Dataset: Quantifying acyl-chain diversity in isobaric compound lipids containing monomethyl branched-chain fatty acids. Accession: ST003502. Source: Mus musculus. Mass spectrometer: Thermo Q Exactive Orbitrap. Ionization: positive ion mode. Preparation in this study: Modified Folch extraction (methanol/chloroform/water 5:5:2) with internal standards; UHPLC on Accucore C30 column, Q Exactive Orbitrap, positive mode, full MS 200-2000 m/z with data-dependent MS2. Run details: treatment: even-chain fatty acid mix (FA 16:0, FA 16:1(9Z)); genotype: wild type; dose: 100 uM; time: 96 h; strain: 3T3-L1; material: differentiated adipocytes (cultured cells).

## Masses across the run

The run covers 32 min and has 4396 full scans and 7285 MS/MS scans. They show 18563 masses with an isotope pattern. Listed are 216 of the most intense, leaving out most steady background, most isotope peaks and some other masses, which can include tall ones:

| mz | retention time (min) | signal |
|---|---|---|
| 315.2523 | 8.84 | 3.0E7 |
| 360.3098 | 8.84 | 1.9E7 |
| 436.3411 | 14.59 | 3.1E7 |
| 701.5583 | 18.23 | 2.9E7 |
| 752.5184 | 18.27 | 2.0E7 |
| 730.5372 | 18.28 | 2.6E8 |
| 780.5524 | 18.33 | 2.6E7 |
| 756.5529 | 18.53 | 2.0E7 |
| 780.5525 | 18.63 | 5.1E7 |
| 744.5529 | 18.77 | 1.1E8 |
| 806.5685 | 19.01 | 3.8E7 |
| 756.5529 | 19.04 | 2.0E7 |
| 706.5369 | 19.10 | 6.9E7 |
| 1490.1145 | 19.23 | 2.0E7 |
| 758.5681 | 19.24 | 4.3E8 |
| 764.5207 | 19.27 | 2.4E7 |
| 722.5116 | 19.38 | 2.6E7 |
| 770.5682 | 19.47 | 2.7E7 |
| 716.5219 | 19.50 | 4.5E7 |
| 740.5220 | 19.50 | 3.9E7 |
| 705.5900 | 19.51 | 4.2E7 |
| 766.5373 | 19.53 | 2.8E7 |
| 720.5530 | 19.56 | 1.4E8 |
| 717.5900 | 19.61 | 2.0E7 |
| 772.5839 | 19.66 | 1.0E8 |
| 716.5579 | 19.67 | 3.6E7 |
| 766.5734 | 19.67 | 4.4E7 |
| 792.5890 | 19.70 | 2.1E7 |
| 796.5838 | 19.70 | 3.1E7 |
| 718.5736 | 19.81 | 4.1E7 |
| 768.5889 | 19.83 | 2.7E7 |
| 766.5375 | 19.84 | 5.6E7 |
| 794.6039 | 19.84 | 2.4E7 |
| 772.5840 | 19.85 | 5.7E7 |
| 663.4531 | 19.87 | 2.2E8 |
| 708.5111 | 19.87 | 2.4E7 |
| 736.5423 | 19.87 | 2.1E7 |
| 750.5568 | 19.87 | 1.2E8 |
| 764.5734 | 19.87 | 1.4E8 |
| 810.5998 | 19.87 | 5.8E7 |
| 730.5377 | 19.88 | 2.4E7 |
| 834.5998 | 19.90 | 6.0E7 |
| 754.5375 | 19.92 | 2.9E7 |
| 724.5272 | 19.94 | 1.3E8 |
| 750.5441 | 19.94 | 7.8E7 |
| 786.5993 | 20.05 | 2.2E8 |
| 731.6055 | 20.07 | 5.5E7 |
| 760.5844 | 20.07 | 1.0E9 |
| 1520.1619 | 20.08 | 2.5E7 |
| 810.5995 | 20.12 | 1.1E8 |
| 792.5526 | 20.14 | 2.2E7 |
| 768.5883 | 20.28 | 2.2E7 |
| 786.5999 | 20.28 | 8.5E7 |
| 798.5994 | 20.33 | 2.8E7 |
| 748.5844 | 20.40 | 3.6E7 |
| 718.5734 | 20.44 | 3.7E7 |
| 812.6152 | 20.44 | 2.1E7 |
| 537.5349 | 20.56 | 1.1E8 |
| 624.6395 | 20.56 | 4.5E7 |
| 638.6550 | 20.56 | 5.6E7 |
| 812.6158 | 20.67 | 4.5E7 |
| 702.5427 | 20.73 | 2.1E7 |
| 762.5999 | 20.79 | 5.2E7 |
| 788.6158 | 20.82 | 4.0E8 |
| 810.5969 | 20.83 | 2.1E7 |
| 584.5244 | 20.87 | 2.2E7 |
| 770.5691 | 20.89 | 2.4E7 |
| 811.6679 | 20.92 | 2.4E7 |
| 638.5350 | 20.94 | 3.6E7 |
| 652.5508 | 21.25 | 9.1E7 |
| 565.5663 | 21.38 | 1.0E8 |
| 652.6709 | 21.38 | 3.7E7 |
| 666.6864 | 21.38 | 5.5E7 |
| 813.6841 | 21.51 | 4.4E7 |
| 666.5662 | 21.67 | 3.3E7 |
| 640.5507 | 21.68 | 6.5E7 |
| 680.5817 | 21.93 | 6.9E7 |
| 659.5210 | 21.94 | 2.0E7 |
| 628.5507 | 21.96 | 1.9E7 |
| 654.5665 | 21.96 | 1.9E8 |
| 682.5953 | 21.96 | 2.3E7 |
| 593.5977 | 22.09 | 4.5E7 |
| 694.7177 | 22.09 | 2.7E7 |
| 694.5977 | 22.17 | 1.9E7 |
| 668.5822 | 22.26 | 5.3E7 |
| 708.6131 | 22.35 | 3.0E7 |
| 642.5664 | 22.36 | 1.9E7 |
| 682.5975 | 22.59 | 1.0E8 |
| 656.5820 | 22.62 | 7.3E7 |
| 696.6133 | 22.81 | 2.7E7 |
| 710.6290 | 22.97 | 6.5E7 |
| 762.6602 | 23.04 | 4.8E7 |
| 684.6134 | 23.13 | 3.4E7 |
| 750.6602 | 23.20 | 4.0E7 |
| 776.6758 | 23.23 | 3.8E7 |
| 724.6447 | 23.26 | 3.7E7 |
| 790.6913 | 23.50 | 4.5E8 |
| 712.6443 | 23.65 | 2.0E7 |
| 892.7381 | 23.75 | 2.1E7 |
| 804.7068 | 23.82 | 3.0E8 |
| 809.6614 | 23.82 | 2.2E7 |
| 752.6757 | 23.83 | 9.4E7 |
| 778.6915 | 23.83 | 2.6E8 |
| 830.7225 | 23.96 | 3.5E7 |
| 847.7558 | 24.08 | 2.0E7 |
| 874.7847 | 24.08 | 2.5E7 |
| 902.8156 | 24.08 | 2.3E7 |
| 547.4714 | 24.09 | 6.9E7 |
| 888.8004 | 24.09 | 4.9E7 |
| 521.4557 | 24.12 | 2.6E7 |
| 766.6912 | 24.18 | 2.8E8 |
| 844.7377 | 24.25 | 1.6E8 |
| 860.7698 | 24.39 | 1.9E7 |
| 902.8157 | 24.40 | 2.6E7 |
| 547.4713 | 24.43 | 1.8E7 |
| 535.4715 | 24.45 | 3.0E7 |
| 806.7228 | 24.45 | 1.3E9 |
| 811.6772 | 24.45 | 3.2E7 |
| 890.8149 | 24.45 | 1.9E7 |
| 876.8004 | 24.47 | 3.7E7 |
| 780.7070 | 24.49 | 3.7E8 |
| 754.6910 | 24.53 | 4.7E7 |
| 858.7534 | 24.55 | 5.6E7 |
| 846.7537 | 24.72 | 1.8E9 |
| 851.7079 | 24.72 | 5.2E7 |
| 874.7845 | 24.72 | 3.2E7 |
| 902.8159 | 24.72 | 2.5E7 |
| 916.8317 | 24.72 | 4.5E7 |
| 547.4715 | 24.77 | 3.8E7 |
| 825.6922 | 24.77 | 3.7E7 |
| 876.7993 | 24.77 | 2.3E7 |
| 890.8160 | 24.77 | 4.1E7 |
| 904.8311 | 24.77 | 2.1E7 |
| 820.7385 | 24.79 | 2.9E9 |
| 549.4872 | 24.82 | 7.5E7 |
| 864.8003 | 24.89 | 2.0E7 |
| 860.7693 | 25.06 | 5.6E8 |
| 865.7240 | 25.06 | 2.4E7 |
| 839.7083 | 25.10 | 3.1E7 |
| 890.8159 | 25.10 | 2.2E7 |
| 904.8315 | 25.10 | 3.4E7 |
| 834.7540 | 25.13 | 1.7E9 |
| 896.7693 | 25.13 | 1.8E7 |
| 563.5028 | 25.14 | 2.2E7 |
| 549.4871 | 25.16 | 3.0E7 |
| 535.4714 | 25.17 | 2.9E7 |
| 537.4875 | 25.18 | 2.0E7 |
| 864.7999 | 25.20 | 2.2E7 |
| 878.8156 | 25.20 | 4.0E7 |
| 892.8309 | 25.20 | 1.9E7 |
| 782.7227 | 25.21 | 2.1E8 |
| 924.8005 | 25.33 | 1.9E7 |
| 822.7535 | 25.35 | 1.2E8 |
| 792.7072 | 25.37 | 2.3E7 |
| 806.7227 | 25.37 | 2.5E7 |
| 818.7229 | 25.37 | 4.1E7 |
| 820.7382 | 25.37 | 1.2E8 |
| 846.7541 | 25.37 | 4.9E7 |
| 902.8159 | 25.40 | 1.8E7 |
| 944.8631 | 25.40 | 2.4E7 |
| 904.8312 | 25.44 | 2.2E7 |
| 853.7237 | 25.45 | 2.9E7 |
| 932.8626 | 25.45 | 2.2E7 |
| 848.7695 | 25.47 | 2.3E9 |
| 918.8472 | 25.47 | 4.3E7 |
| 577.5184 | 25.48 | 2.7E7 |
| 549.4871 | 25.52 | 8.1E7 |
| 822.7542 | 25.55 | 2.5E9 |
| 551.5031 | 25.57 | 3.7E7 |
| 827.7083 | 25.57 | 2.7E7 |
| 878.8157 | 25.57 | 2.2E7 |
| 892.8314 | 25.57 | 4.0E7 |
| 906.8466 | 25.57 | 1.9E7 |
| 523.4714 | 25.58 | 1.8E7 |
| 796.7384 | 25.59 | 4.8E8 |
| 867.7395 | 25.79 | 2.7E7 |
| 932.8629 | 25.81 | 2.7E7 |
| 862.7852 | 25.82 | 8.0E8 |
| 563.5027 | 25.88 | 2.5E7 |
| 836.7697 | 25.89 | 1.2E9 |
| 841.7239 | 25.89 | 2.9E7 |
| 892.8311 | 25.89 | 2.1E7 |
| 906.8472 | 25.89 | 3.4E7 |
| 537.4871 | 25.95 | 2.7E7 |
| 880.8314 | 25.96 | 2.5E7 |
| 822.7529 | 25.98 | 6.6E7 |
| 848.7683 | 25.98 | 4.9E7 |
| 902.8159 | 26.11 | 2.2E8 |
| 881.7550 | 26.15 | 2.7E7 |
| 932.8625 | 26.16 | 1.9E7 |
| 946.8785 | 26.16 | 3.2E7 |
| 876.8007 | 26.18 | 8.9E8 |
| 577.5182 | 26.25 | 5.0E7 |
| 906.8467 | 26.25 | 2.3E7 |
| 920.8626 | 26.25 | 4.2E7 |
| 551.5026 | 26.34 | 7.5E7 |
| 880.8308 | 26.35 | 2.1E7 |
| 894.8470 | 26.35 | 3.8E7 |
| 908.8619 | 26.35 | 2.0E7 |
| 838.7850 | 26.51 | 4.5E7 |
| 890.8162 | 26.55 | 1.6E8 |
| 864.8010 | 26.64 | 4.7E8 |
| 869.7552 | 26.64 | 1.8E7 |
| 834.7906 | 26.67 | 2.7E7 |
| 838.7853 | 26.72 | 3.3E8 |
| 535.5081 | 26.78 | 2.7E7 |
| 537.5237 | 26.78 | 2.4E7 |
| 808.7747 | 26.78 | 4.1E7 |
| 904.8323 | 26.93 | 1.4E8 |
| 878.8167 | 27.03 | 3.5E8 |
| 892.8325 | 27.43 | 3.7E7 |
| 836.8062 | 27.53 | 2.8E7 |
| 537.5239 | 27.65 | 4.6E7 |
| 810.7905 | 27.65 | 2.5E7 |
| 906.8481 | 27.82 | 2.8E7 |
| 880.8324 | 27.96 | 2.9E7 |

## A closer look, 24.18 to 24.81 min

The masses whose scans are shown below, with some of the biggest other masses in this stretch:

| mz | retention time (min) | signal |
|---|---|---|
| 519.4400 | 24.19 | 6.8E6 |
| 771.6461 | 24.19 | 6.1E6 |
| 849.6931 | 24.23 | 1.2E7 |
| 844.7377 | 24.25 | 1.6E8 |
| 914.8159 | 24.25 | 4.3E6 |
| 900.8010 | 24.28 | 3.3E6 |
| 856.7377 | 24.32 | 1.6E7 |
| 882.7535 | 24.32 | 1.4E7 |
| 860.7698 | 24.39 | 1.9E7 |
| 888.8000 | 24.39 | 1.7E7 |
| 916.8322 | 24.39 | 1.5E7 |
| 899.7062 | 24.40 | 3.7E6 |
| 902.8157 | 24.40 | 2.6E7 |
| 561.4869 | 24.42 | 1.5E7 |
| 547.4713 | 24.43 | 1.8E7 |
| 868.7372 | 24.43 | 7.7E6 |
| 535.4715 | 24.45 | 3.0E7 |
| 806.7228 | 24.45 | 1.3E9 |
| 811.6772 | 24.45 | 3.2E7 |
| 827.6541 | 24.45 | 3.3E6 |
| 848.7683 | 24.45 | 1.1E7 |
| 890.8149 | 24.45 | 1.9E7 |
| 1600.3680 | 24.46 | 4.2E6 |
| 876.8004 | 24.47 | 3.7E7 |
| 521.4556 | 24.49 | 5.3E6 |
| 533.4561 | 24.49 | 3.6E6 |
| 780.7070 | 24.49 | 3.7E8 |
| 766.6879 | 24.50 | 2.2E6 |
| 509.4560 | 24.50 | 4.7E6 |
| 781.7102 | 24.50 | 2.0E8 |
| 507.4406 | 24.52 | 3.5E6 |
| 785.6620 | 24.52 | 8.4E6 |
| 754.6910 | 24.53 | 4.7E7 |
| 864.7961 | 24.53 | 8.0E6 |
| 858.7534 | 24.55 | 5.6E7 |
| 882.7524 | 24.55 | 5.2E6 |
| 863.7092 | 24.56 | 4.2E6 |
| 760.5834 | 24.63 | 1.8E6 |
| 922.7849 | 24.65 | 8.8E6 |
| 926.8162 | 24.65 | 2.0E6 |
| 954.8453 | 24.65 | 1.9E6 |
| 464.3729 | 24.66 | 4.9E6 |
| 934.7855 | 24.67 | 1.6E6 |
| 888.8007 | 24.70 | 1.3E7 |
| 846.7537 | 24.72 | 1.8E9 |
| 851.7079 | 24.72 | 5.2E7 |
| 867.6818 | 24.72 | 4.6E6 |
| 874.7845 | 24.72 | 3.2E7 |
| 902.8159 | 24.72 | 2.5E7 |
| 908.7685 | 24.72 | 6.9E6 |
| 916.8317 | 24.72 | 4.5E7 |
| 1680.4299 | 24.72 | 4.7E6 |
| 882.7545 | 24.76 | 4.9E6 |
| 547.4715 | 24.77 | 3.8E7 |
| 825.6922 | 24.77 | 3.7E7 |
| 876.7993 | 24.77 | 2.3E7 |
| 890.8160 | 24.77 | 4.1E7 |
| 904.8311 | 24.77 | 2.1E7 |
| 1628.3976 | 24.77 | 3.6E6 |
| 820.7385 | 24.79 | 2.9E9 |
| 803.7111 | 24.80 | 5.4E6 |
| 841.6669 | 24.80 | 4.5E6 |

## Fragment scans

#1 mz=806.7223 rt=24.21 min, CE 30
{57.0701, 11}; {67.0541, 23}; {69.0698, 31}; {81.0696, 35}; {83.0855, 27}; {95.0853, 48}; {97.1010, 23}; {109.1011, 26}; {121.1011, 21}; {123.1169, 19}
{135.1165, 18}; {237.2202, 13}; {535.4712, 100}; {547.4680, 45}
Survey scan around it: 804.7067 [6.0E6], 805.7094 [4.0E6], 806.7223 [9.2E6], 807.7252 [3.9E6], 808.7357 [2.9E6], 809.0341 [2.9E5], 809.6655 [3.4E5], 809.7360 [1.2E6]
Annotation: [M+NH4]+ of TG 47:2, C50H92O6 (rule-based lipid annotation).

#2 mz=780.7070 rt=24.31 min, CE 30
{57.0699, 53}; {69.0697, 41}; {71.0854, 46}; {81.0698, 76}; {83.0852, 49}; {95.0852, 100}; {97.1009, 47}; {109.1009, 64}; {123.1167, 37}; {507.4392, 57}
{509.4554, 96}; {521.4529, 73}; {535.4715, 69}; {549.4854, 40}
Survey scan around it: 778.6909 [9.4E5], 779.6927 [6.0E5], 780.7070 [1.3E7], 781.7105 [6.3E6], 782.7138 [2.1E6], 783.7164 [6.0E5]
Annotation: Lipid: TG 45:1 (C48H90O6, [M+NH4]+).

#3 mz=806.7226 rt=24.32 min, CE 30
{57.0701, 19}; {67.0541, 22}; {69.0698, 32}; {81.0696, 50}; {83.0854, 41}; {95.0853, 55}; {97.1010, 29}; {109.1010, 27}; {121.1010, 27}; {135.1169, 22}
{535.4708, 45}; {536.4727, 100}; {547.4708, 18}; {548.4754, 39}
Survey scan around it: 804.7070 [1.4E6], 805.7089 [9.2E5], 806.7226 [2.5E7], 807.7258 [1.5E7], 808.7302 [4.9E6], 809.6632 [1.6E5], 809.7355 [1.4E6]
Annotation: Lipid: TG 47:2 (C50H92O6, [M+NH4]+). Only the total of carbons and double bonds is known.

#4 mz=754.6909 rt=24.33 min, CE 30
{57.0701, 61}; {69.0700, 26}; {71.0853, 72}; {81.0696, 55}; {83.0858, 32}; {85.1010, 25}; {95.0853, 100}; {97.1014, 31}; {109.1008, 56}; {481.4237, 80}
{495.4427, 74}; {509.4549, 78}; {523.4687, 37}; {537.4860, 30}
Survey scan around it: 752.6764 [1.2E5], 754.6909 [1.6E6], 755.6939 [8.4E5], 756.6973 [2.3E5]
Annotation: Peaks explained: 509.4549 C32H61O4+, 481.4237 C30H57O4+, 109.1008 C8H13+, 95.0853 C7H11+, 71.0853 C5H11+, 57.0701 C4H9+. [M+NH4]+ of TG 43:0, C46H88O6 (rule-based lipid annotation). Only the total of carbons and double bonds is known.

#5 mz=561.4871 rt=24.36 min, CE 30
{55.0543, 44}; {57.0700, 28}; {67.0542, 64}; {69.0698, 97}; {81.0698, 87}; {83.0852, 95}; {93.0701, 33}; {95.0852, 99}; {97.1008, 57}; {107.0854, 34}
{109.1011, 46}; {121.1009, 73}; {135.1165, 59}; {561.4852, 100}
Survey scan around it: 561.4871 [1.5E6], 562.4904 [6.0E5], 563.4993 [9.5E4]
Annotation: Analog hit: DG 34:1 | [M+H-H2O]+ | delta -16.0313 | -CH4. Ion formula C36H65O4+. The scaffold is a hypothesis.

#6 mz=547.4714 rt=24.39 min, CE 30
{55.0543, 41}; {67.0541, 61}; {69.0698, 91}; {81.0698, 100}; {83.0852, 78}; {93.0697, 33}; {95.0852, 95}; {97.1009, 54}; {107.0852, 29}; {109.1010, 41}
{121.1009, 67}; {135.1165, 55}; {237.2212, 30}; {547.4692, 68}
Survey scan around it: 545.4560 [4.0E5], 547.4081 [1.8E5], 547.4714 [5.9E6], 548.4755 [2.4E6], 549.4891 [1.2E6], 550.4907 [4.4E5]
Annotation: Elutes with scan 3, whose fragments include this mass, so it may be a piece formed before the scan. Going by this scan only: Ion formula C35H63O4+; adduct and structure open. (p = 0.99)

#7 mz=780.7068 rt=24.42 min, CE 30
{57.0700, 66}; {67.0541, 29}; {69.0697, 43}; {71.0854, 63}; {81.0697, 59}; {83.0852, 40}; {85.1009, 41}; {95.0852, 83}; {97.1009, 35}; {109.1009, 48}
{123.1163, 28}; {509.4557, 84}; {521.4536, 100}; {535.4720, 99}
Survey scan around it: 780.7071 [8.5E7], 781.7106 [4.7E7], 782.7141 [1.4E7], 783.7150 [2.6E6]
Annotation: Peaks explained: 535.4720 C34H63O4+, 521.4536 C33H61O4+, 509.4557 C32H61O4+, 95.0852 C7H11+, 71.0854 C5H11+, 57.0700 C4H9+. Level 3: TG 45:1 | C48H90O6 | [M+NH4]+. Sum composition; the individual chains are not resolved.

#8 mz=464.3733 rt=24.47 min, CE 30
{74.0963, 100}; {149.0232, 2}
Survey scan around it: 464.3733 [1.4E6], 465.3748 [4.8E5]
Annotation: Best ion formula, uncertain: C28H50NO4+. (p = 0.78)

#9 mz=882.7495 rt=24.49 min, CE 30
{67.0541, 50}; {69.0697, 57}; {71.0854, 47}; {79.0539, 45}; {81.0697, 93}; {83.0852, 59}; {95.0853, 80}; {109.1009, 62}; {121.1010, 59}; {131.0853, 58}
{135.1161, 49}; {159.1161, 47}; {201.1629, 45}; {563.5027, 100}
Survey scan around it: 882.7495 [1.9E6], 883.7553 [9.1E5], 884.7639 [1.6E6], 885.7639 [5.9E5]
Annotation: Assigned ions: 563.5027 C36H67O4+, 95.0853 C7H11+, 81.0697 C6H9+. Best ion formula, uncertain: C56H100NO6+.

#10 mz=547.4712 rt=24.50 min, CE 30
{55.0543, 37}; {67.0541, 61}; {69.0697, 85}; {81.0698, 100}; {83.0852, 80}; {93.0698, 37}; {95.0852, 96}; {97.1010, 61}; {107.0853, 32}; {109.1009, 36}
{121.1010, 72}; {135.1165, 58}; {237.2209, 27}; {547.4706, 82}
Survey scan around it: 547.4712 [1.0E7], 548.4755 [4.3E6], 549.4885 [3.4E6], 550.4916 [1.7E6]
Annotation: Appears at about the same time as scan 3, whose fragments include this mass, so it may be a piece broken off in the ion source. From this scan alone: Ion formula C35H63O4+; adduct and structure open. (p = 0.99) Likely class: Glycerolipids.

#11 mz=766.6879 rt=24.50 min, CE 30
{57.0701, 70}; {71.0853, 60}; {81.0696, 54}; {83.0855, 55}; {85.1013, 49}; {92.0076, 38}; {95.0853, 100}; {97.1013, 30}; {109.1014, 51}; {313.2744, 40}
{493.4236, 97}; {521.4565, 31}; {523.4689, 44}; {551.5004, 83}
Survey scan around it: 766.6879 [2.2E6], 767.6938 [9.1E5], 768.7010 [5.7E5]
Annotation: Peaks explained: 551.5004 C35H67O4+, 493.4236 C31H57O4+, 95.0853 C7H11+, 57.0701 C4H9+. Ion formula C47H92NO6+; adduct and structure open. (p = 1.00) Likely class: Glycerolipids.

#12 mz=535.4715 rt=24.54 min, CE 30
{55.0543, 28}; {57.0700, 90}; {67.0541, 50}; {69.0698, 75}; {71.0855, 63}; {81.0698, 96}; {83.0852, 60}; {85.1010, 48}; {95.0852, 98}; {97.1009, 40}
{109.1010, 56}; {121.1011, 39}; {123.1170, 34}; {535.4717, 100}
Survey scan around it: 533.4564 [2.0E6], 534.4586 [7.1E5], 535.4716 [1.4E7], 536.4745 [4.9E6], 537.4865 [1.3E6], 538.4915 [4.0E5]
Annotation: This mass peaks at the same time as that of scan 1, whose fragments include this mass, so it may be a piece formed before the scan. From this scan alone: Ion formula C34H63O4+; adduct and structure open. (p = 1.00)

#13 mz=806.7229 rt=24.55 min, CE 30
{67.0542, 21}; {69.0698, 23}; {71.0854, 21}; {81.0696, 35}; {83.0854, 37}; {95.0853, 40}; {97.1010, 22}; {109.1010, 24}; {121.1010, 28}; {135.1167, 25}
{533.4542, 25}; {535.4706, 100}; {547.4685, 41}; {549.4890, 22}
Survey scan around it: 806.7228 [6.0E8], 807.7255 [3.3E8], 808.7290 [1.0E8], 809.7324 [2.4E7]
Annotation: Peaks explained: 535.4706 C34H63O4+, 95.0853 C7H11+, 83.0854 C6H11+. [M+NH4]+ of TG 47:2, C50H92O6 (rule-based lipid annotation). Sum composition; the individual chains are not resolved.

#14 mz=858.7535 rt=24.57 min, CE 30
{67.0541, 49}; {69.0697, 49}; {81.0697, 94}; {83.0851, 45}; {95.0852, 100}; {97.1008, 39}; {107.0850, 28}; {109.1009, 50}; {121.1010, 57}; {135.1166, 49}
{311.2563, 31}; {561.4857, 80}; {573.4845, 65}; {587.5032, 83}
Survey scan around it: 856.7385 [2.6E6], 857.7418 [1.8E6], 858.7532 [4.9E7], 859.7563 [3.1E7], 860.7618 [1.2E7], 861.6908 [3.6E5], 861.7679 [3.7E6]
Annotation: Level 3: TG 51:4 | C54H96O6 | [M+NH4]+.

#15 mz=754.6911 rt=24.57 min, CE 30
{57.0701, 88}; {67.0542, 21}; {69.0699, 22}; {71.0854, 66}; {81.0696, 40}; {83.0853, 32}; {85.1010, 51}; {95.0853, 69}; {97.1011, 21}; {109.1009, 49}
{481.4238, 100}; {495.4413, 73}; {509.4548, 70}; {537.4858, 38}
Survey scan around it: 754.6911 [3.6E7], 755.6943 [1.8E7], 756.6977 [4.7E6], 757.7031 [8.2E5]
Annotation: Peaks explained: 509.4548 C32H61O4+, 481.4238 C30H57O4+, 95.0853 C7H11+, 57.0701 C4H9+. Lipid: TG 43:0 (C46H88O6, [M+NH4]+). Sum composition; the individual chains are not resolved.

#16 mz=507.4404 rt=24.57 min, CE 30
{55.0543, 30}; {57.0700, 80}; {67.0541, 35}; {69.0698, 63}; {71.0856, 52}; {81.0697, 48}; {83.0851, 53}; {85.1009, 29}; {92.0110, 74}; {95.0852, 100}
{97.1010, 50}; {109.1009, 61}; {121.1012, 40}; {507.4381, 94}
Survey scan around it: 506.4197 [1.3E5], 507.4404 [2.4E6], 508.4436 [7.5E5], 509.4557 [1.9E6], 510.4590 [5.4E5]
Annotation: This mass peaks at the same time as that of scan 2, which has this ion among its fragments, so it may be a piece formed before the scan. Without that clue: Ion formula C32H59O4+; adduct and structure open. Possibly formed in the source. (p = 0.98)

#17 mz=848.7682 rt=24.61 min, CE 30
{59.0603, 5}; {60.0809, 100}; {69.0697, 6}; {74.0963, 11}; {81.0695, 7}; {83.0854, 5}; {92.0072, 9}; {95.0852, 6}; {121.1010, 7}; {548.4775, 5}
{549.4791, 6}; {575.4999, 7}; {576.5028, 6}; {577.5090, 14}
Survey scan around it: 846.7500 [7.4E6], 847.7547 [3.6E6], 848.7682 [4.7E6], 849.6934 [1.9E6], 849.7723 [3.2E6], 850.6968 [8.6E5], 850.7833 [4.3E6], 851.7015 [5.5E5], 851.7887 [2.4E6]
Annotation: Ion formula C53H102NO6+; adduct and structure open. (p = 0.94)

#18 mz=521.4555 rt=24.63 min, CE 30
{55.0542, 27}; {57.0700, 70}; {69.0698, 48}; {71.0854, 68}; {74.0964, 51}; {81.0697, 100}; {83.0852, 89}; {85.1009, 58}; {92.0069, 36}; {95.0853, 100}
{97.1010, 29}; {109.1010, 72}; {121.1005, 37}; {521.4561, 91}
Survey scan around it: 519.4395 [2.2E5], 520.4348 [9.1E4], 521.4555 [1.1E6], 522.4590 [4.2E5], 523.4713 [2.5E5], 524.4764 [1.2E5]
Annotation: This mass peaks at the same time as that of scan 7, whose fragments include this mass, so it may be a piece formed before the scan. Without that clue: Likely formula C33H62O5 ([M+H-H2O]+, ion C33H61O4+). (p = 0.91) Likely class: Glycerolipids.

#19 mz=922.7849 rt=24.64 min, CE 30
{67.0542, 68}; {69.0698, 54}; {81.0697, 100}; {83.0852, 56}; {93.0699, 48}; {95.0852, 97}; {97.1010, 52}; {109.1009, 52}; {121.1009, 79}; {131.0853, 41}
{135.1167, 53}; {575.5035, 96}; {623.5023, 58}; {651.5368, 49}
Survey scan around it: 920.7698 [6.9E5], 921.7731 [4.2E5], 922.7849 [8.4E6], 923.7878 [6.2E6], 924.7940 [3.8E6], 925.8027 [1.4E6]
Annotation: [M+NH4]+ of TG 56:7, C59H100O6 (rule-based lipid annotation).

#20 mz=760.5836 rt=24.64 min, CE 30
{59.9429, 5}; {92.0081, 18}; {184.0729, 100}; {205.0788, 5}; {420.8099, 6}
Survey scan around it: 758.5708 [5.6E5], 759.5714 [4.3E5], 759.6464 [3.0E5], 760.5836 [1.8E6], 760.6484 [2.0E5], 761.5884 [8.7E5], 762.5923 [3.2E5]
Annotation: PC 34:1, C42H82NO8P, [M+H]+; phosphatidylcholine by its class-specific fragments.

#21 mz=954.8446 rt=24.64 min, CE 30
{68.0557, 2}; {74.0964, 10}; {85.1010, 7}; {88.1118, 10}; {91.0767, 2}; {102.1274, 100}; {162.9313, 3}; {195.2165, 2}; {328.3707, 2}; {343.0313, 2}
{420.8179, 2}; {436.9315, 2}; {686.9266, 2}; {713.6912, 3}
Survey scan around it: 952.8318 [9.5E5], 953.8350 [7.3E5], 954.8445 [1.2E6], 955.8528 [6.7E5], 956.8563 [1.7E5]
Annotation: Best ion formula, uncertain: C61H112NO6+. (p = 0.77)

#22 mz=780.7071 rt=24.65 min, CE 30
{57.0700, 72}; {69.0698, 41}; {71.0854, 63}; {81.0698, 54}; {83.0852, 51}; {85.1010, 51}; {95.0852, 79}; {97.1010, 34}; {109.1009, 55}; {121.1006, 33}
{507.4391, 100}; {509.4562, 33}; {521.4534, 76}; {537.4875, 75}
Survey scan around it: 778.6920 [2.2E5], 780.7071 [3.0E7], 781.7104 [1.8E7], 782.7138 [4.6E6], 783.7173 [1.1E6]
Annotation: [M+NH4]+ of TG 45:1, C48H90O6 (rule-based lipid annotation).

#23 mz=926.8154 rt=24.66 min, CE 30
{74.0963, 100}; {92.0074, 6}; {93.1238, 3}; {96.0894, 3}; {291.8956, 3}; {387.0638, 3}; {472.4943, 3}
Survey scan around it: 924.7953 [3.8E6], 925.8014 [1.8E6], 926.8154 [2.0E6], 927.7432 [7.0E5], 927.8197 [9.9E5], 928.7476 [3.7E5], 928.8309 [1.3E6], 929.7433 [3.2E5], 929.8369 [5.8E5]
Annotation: Best ion formula, uncertain: C59H108NO6+. (p = 0.82)

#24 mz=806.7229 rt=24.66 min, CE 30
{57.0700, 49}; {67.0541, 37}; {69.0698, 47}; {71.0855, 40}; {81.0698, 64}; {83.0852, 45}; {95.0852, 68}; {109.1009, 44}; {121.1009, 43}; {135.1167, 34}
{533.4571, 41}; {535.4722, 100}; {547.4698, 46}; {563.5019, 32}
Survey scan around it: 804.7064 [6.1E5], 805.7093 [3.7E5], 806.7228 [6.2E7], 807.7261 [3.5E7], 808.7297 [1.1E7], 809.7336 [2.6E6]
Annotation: triacylglycerol; TG 47:2; C50H92O6; [M+NH4]+.

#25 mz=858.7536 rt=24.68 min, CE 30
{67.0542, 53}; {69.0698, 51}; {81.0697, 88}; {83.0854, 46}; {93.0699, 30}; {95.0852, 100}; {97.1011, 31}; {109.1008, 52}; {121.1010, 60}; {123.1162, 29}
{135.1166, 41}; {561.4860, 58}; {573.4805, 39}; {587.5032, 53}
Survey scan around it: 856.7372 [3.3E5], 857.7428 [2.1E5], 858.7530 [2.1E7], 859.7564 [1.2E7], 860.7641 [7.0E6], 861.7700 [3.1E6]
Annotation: Assigned product ions: 121.1010 C9H13+, 95.0852 C7H11+, 81.0697 C6H9+. Level 3: TG 51:4 | C54H96O6 | [M+NH4]+. Only the total of carbons and double bonds is known.

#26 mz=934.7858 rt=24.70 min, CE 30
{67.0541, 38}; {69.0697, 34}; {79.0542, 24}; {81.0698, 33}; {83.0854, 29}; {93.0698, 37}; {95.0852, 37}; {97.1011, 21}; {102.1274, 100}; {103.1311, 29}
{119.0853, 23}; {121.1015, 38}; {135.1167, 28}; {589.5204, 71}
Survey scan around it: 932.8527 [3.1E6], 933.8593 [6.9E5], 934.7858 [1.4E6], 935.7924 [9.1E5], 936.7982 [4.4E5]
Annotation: Fragments: 121.1015 C9H13+, 67.0541 C5H7+. Ion formula C60H104NO6+; adduct and structure open. (p = 0.98) Likely class: Glycerolipids.

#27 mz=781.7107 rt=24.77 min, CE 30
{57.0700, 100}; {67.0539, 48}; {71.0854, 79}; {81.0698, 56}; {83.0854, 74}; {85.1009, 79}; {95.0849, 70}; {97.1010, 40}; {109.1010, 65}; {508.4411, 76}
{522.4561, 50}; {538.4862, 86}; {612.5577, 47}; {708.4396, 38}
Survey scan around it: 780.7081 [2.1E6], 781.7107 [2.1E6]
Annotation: Best ion formula, uncertain: C48H94NO6+.

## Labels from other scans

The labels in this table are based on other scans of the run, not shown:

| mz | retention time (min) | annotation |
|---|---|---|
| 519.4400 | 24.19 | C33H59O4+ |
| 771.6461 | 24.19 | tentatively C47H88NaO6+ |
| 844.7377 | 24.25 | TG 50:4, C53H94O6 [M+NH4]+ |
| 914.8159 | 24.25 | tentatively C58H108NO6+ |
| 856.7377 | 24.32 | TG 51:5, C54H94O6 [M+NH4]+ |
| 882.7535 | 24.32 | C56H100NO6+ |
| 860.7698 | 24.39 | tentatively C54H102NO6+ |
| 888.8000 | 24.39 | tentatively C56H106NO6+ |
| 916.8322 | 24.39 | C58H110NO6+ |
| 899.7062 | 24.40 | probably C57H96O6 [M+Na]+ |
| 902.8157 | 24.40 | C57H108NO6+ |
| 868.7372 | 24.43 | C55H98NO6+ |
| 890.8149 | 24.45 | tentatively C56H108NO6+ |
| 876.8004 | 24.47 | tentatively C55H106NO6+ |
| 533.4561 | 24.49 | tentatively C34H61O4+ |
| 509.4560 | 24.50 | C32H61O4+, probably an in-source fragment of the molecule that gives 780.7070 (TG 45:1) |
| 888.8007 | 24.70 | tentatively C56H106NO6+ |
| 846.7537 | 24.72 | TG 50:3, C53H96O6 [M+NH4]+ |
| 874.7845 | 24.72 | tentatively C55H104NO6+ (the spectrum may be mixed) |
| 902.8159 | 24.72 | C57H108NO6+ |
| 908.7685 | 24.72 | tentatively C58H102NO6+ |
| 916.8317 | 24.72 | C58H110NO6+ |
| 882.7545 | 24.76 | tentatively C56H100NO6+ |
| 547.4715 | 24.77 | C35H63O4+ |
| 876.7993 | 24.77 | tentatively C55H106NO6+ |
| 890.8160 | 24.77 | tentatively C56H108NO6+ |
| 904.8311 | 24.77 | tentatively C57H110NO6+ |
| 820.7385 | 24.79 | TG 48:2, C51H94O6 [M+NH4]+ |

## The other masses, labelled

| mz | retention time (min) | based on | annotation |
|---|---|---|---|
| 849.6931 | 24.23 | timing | probably [M+Na]+ of the molecule that gives 844.7377 (TG 50:4) |
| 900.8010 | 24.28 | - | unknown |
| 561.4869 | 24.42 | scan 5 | C36H65O4+ |
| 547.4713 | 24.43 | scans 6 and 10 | C35H63O4+ |
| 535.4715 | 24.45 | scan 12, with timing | C34H63O4+, probably an in-source fragment of the molecule that gives 806.7228 (TG 47:2) |
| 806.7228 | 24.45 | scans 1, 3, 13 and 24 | TG 47:2, C50H92O6 [M+NH4]+ |
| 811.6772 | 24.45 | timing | probably [M+Na]+ of the molecule that gives 806.7228 (TG 47:2) |
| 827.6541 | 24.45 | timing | probably [M+K]+ of the molecule that gives 806.7228 (TG 47:2) |
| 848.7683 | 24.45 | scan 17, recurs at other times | C53H102NO6+ (perhaps background, or a peak's tail) |
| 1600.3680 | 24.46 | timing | probably [2M+Na]+ of the molecule that gives 806.7228 (TG 47:2) |
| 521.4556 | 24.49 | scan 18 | probably C33H62O5 [M+H-H2O]+ |
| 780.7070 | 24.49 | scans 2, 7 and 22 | TG 45:1, C48H90O6 [M+NH4]+ |
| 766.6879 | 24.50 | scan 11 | C47H92NO6+ |
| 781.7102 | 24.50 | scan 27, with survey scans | probably an isotope peak of 780.7070 |
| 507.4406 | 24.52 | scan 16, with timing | C32H59O4+, probably an in-source fragment of the molecule that gives 780.7070 (TG 45:1) |
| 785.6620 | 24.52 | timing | probably [M+Na]+ of the molecule that gives 780.7070 (TG 45:1) |
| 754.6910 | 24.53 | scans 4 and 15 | TG 43:0, C46H88O6 [M+NH4]+ |
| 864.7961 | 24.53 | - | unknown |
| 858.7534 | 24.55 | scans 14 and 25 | TG 51:4, C54H96O6 [M+NH4]+ |
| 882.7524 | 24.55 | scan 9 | tentatively C56H100NO6+ |
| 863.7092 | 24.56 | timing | probably [M+Na]+ of the molecule that gives 858.7534 (TG 51:4) |
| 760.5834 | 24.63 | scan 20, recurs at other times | PC 34:1, C42H82NO8P [M+H]+ (perhaps background, or a peak's tail) |
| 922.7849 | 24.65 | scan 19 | TG 56:7, C59H100O6 [M+NH4]+ |
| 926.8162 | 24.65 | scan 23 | tentatively C59H108NO6+ |
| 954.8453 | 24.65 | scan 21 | tentatively C61H112NO6+ |
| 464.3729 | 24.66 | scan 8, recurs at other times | tentatively C28H50NO4+ (perhaps background, or a peak's tail) |
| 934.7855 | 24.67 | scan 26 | C60H104NO6+ |
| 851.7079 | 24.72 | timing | probably [M+Na]+ of the molecule that gives 846.7537 (TG 50:3) |
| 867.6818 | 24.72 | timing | probably [M+K]+ of the molecule that gives 846.7537 (TG 50:3) |
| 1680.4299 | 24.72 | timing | probably [2M+Na]+ of the molecule that gives 846.7537 (TG 50:3) |
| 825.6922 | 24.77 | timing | probably [M+Na]+ of the molecule that gives 820.7385 (TG 48:2) |
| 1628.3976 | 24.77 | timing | probably [2M+Na]+ of the molecule that gives 820.7385 (TG 48:2) |
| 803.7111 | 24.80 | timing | probably [M+H]+ of the molecule that gives 820.7385 (TG 48:2) |
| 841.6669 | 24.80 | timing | probably [M+K]+ of the molecule that gives 820.7385 (TG 48:2) |

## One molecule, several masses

- At 24.25 min, 2 masses probably come from one molecule, TG 50:4 (C53H94O6): 844.7377 [M+NH4]+ and 849.6931 [M+Na]+.
- At 24.45 min, 5 masses probably come from one molecule, TG 47:2 (C50H92O6): 806.7228 [M+NH4]+, 811.6772 [M+Na]+, 827.6541 [M+K]+, 1600.3680 [2M+Na]+ and 535.4715 fragment.
- At 24.49 min, 4 masses probably come from one molecule, TG 45:1 (C48H90O6): 780.7070 [M+NH4]+, 785.6620 [M+Na]+, 507.4406 fragment and 509.4560 fragment.
- At 24.55 min, 2 masses probably come from one molecule, TG 51:4 (C54H96O6): 858.7534 [M+NH4]+ and 863.7092 [M+Na]+.
- At 24.72 min, 4 masses probably come from one molecule, TG 50:3 (C53H96O6): 846.7537 [M+NH4]+, 851.7079 [M+Na]+, 867.6818 [M+K]+ and 1680.4299 [2M+Na]+.
- At 24.79 min, 5 masses probably come from one molecule, TG 48:2 (C51H94O6): 820.7385 [M+NH4]+, 803.7111 [M+H]+, 825.6922 [M+Na]+, 841.6669 [M+K]+ and 1628.3976 [2M+Na]+.